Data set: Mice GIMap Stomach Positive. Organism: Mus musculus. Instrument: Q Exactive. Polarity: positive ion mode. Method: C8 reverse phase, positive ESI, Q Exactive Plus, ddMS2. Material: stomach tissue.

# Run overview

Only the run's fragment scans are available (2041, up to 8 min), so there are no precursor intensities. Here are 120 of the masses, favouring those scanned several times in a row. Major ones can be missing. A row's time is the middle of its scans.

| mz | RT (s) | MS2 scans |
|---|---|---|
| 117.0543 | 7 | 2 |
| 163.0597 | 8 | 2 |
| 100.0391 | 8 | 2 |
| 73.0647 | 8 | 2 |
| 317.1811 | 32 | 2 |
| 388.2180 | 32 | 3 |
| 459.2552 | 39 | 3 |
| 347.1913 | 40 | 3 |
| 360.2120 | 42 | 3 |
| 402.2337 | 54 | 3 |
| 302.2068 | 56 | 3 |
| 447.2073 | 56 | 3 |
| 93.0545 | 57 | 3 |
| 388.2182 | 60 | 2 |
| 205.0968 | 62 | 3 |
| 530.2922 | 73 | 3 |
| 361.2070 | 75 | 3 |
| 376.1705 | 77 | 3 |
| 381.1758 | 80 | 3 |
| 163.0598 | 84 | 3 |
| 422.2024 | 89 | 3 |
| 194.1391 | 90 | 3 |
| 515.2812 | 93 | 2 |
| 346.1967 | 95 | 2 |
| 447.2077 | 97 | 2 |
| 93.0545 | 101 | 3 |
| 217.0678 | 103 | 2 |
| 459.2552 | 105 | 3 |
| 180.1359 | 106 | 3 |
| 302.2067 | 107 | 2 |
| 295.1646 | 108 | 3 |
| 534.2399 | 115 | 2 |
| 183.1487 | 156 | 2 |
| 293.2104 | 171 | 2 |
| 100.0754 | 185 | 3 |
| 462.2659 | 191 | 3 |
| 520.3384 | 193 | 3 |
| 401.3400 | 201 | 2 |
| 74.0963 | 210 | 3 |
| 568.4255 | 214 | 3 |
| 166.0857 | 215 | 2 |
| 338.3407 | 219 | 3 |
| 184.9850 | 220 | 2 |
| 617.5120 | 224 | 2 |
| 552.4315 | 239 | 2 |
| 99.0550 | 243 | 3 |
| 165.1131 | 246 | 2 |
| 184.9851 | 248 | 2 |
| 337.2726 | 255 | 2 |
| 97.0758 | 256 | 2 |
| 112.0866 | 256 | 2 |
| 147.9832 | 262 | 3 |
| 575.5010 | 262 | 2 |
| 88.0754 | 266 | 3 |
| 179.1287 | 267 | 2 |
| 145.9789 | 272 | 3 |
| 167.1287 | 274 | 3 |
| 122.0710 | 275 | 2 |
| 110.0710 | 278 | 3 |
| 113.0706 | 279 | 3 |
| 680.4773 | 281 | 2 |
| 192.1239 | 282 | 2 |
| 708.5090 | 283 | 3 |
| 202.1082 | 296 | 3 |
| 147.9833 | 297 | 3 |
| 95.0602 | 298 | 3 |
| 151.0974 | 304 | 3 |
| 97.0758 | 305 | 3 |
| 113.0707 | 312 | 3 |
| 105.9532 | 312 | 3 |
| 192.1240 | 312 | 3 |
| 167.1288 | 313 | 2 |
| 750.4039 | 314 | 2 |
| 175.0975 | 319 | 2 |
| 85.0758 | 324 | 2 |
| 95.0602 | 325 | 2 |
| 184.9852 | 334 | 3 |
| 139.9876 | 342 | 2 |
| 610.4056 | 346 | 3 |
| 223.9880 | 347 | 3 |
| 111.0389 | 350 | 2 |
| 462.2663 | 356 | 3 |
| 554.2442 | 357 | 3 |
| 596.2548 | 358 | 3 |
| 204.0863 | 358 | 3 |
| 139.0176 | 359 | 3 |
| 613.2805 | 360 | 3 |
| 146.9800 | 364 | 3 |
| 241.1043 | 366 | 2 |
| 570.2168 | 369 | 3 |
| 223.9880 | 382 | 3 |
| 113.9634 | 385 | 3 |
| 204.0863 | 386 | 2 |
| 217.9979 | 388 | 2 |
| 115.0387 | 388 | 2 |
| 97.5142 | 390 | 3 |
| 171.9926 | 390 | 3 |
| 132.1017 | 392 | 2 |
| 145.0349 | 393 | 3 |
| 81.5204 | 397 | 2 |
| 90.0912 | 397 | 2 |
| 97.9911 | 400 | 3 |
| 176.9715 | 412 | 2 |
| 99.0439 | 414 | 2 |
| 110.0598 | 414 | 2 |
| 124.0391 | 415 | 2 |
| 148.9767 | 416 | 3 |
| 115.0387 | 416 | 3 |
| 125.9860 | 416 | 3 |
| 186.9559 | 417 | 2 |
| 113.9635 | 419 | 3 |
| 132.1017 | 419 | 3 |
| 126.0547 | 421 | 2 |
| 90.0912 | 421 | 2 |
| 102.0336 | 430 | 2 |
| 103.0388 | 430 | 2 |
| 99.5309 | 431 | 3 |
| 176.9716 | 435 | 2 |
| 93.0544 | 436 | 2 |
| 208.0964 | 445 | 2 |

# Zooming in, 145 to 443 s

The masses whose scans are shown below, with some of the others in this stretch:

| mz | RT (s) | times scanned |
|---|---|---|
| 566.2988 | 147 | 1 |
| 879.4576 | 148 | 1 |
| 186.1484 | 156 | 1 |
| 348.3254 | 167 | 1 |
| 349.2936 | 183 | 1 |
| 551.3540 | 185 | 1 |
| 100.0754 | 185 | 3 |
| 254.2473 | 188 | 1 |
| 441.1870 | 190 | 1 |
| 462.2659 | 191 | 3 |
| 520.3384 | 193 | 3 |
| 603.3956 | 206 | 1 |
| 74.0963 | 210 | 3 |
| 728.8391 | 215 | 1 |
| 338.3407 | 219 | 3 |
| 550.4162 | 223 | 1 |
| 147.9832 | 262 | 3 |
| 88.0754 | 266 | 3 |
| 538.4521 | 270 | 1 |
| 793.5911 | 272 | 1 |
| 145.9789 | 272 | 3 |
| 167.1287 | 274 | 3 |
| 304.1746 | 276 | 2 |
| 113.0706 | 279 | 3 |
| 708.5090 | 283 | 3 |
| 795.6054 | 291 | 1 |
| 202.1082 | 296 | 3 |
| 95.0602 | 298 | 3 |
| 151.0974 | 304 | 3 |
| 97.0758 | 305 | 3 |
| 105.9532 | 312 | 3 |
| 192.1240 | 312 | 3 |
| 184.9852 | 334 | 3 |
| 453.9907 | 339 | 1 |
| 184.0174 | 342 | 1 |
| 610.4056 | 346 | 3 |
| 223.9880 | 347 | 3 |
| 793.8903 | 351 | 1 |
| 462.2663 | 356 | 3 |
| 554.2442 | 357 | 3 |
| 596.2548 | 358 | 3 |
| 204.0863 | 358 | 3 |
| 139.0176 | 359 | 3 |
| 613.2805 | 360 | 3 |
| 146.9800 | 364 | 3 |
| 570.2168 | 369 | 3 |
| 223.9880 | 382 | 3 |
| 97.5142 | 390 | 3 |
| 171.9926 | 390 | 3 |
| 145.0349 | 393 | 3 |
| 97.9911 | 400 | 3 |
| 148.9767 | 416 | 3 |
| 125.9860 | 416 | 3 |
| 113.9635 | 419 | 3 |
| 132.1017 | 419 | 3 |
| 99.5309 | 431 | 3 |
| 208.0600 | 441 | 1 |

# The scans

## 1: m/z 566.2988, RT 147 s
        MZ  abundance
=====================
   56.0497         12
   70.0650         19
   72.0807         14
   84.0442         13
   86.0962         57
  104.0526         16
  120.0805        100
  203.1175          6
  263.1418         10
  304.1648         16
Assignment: Ion C27H44N5O6S+, likely [M+H]+ of C27H43N5O6S; structure open.
Assigned peaks:
56.0497 = C3H6N+
70.0650 = C4H8N+
72.0807 = C4H10N+
84.0442 = C4H6NO+
86.0962 = C5H12N+
104.0526 = C4H10NS+
120.0805 = C8H10N+
203.1175 = C12H15N2O+
304.1648 = C16H22N3O3+
Possible structures for C27H43N5O6S [M+H]+ (probability):
CSCCC(NC=O)C(=O)NC(CC(C)C)C(=O)NC(Cc1ccccc1)C(=O)NC(CCCCN)C(=O)O 0.37
CSCCC(NC=O)C(=O)NC(CC(C)C)C(=O)NC(CCCCN)C(=O)NC(Cc1ccccc1)C(=O)O 0.07
CSCCC(NC=O)C(=O)NC(CC(C)C)C(=O)NC(Cc1ccccc1)C(=O)NCCCCC(N)C(=O)O 0.04
not listed 0.52

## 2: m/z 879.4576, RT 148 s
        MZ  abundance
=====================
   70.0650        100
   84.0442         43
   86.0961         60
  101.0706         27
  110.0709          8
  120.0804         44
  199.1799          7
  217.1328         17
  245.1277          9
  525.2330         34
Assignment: Ion formula probably C44H63N8O11+.
Assigned peaks:
70.0650 = C4H8N+
84.0442 = C4H6NO+
86.0961 = C5H12N+
101.0706 = C4H9N2O+
110.0709 = C5H8N3+
120.0804 = C8H10N+
199.1799 = C11H23N2O+
217.1328 = C13H17N2O+
245.1277 = C14H17N2O2+

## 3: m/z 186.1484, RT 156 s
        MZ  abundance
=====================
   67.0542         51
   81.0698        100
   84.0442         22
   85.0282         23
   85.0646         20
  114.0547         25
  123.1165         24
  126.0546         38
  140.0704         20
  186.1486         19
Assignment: Ion C10H20NO2+, likely [M+H]+ of C10H19NO2; structure open.
Assigned peaks:
67.0542 = C5H7+
81.0698 = C6H9+
84.0442 = C4H6NO+
85.0282 = C4H5O2+
85.0646 = C5H9O+
114.0547 = C5H8NO2+
123.1165 = C9H15+
186.1486 = precursor
Possible structures for C10H19NO2 [M+H]+ (probability):
2-aminodec-4-enoic acid, CCCCCC=CCC(N)C(=O)O 0.22
Atagabalin, CC1CC(CN)(CC(=O)O)CC1C 0.10
3-aminodec-4-enoic acid, CCCCCC=CC(N)CC(=O)O 0.03
not listed 0.65

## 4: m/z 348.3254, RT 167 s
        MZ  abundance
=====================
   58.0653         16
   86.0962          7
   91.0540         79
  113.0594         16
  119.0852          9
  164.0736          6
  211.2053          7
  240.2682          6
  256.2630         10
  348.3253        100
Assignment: Ion C23H42NO+, likely [M]+ of C23H42NO; structure open.
Assigned peaks:
58.0653 = C3H8N+
86.0962 = C5H12N+
91.0540 = C7H7+
119.0852 = C9H11+
211.2053 = C14H27O+
240.2682 = C16H34N+
256.2630 = C16H34NO+
348.3253 = precursor
Possible structures for C23H42NO [M]+ (probability):
CCCCCCCCCCCCC(O)C[N+](C)(C)Cc1ccccc1 (in silico) 0.08
CC(O)CCCCCCCCCCCC[N+](C)(C)Cc1ccccc1 (in silico) 0.03
not listed 0.89

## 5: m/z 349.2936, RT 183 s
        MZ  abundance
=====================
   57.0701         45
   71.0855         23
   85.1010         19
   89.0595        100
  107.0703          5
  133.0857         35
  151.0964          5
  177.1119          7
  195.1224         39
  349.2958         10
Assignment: [M+H]+ of C19H40O5; probably 2-[2-[2-(2-undecoxyethoxy)ethoxy]ethoxy]ethanol, CCCCCCCCCCCOCCOCCOCCOCCO or a near isomer.
Assigned peaks:
57.0701 = C4H9+
71.0855 = C5H11+
85.1010 = C6H13+
107.0703 = C4H11O3+
151.0964 = C6H15O4+
195.1224 = C8H19O5+
349.2958 = precursor

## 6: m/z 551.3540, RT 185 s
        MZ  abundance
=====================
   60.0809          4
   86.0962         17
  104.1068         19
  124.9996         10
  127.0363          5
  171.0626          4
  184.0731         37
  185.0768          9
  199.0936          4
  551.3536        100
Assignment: Ion formula probably C27H53NO8P+. The selected precursor is its M+1 isotope peak.

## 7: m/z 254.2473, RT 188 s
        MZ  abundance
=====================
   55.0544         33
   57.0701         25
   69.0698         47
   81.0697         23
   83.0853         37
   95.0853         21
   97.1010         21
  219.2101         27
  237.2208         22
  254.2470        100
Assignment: Ion C16H32NO+, likely [M+H]+ of C16H31NO; structure open.
Assigned peaks:
55.0544 = C4H7+
57.0701 = C4H9+
69.0698 = C5H9+
81.0697 = C6H9+
83.0853 = C6H11+
95.0853 = C7H11+
97.1010 = C7H13+
219.2101 = C16H27+
237.2208 = C16H29O+
254.2470 = precursor

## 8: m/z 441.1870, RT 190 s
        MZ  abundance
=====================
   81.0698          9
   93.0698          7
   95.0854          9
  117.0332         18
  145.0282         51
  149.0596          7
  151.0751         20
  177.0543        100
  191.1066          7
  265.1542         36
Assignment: Low-mass fragments fit 151.0751 C9H11O2+, 95.0854 C7H11+, 93.0698 C7H9+, 81.0698 C6H9+. Candidate ion formulas, none certain: C20H29N2O9+, score 0.09.

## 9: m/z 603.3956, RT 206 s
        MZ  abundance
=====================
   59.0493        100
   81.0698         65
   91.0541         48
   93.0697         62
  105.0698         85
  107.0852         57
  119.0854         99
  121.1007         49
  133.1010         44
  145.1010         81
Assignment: Low-mass fragments fit 145.1010 C11H13+, 133.1010 C10H13+, 121.1007 C9H13+, 119.0854 C9H11+, 107.0852 C8H11+, 105.0698 C8H9+, 93.0697 C7H9+, 91.0541 C7H7+, 81.0698 C6H9+, 59.0493 C3H7O+. Possible markers: 91.0541 (benzyl or tropylium). Candidate ion formulas, none certain: C29H55N4O9+, score 0.33.

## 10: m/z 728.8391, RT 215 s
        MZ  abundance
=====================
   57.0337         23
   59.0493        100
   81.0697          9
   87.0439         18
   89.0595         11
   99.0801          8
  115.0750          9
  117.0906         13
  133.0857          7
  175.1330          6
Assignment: Low-mass fragments fit 133.0857 C6H13O3+, 117.0906 C6H13O2+, 115.0750 C6H11O2+, 99.0801 C6H11O+, 89.0595 C4H9O2+, 87.0439 C4H7O2+, 81.0697 C6H9+, 59.0493 C3H7O+, 57.0337 C3H5O+.

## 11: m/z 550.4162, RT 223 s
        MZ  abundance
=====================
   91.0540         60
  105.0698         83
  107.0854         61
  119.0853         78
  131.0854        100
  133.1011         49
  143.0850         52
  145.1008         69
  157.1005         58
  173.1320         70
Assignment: Low-mass fragments fit 173.1320 C13H17+, 157.1005 C12H13+, 145.1008 C11H13+, 143.0850 C11H11+, 133.1011 C10H13+, 131.0854 C10H11+, 119.0853 C9H11+, 107.0854 C8H11+, 105.0698 C8H9+, 91.0540 C7H7+. Possible markers: 91.0540 (benzyl or tropylium).

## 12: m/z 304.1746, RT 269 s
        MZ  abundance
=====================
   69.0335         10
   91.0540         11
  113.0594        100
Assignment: Tentatively C=C(C)C(=O)OCCOCCOCCOC(=O)C(=C)C or a related isomer (C14H22O6, [M+NH4]+).
Assigned peaks:
69.0335 = C4H5O+
91.0540 = C7H7+
113.0594 = C6H9O2+
Possible structures for C14H22O6 [M+NH4]+ (probability):
C=C(C)C(=O)OCCOCCOCCOC(=O)C(=C)C 0.44
not listed 0.56

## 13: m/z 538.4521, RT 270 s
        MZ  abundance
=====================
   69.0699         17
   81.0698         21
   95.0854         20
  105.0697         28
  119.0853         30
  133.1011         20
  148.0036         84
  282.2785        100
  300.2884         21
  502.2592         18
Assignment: Low-mass fragments fit 133.1011 C10H13+, 119.0853 C9H11+, 105.0697 C8H9+, 95.0854 C7H11+, 81.0698 C6H9+, 69.0699 C5H9+.

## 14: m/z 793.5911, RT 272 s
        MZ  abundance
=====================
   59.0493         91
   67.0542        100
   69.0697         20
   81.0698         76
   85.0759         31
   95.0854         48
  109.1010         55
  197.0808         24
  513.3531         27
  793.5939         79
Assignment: Low-mass fragments fit 109.1010 C8H13+, 95.0854 C7H11+, 85.0759 C4H9N2+, 81.0698 C6H9+, 69.0697 C5H9+, 67.0542 C5H7+, 59.0493 C3H7O+.

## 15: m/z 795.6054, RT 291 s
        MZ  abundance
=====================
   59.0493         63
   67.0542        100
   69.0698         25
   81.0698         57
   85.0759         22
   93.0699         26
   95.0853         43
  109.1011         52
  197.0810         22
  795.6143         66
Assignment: Low-mass fragments fit 109.1011 C8H13+, 95.0853 C7H11+, 93.0699 C7H9+, 85.0759 C4H9N2+, 81.0698 C6H9+, 69.0698 C5H9+, 67.0542 C5H7+, 59.0493 C3H7O+.

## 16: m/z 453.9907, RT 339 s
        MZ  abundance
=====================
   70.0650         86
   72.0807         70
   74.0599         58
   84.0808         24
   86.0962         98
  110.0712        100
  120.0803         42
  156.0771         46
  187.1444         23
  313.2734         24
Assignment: Low-mass fragments fit 120.0803 C8H10N+, 110.0712 C5H8N3+, 86.0962 C5H12N+, 84.0808 C5H10N+, 74.0599 C3H8NO+, 72.0807 C4H10N+, 70.0650 C4H8N+. Possible markers: 120.0803 (phenylalanine immonium), 110.0712 (histidine immonium), 86.0962 (leucine or isoleucine immonium).

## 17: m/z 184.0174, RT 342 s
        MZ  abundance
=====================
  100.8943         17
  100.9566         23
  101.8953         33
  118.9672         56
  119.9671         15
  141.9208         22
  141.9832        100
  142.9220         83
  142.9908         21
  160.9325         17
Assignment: Likely inorganic or metal-containing ion.

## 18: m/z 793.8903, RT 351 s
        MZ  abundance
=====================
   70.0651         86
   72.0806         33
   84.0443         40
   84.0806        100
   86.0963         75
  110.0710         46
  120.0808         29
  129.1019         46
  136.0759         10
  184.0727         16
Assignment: Low-mass fragments fit 136.0759 C8H10NO+, 129.1019 C6H13N2O+, 120.0808 C8H10N+, 110.0710 C5H8N3+, 86.0963 C5H12N+, 84.0806 C5H10N+, 84.0443 C4H6NO+, 72.0806 C4H10N+, 70.0651 C4H8N+. Possible markers: 120.0808 (phenylalanine immonium), 110.0710 (histidine immonium), 84.0806 (lysine or pipecolate immonium).

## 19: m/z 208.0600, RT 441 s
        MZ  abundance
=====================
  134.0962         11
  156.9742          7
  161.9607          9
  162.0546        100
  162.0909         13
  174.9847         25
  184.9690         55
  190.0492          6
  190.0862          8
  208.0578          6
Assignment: Ion C10H10NO4+, likely [M+H]+ of C10H9NO4; structure open.

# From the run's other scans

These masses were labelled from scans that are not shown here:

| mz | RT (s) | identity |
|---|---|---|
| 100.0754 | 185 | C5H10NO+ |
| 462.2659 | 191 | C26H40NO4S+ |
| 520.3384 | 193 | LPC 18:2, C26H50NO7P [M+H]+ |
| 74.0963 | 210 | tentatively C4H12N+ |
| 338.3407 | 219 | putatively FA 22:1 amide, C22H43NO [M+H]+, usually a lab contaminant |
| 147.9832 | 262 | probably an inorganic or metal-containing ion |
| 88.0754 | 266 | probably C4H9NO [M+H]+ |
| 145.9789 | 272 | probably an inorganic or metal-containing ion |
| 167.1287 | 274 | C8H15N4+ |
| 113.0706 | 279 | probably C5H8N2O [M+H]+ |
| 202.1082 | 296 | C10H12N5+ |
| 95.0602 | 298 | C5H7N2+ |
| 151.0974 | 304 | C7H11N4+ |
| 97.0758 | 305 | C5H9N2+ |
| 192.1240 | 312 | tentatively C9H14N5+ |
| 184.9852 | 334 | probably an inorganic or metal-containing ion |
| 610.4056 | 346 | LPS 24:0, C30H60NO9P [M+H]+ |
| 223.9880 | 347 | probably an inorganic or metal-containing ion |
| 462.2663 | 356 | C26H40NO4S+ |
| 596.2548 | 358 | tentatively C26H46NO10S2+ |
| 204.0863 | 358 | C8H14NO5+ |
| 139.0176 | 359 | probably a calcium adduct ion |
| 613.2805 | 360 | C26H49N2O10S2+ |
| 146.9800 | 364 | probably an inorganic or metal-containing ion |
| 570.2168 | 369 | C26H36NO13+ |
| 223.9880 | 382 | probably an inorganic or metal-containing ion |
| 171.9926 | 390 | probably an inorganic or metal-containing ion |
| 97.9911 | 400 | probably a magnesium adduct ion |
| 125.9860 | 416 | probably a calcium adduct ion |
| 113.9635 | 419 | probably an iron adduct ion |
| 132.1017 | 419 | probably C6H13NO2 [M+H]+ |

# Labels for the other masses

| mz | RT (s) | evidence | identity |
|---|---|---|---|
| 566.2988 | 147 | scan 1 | probably C27H43N5O6S [M+H]+ |
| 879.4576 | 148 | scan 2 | tentatively C44H63N8O11+ |
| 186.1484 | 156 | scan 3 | probably C10H19NO2 [M+H]+ |
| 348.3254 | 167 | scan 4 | probably C23H42NO [M]+ |
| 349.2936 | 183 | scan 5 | likely 2-[2-[2-(2-undecoxyethoxy)ethoxy]ethoxy]ethanol or an isomer, C19H40O5 [M+H]+, usually a lab contaminant |
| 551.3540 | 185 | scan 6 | perhaps an isotope peak of C27H53NO8P+ |
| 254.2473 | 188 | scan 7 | probably C16H31NO [M+H]+ |
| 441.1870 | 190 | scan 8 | unknown |
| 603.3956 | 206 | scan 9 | unknown |
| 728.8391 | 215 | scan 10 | unknown |
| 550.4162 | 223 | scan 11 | unknown |
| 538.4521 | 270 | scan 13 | unknown |
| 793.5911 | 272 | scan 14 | unknown |
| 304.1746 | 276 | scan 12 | tentatively C=C(C)C(=O)OCCOCCOCCOC(=O)C(=C)C or an isomer, C14H22O6 [M+NH4]+, usually a lab contaminant |
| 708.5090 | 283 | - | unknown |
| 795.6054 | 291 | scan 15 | unknown |
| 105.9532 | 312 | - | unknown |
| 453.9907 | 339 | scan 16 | unknown |
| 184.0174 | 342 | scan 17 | probably an inorganic or metal-containing ion |
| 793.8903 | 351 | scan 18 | unknown |
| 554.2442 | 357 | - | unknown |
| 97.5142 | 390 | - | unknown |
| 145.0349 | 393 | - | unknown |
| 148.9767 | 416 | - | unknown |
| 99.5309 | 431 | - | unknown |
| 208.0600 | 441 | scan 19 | probably C10H9NO4 [M+H]+ |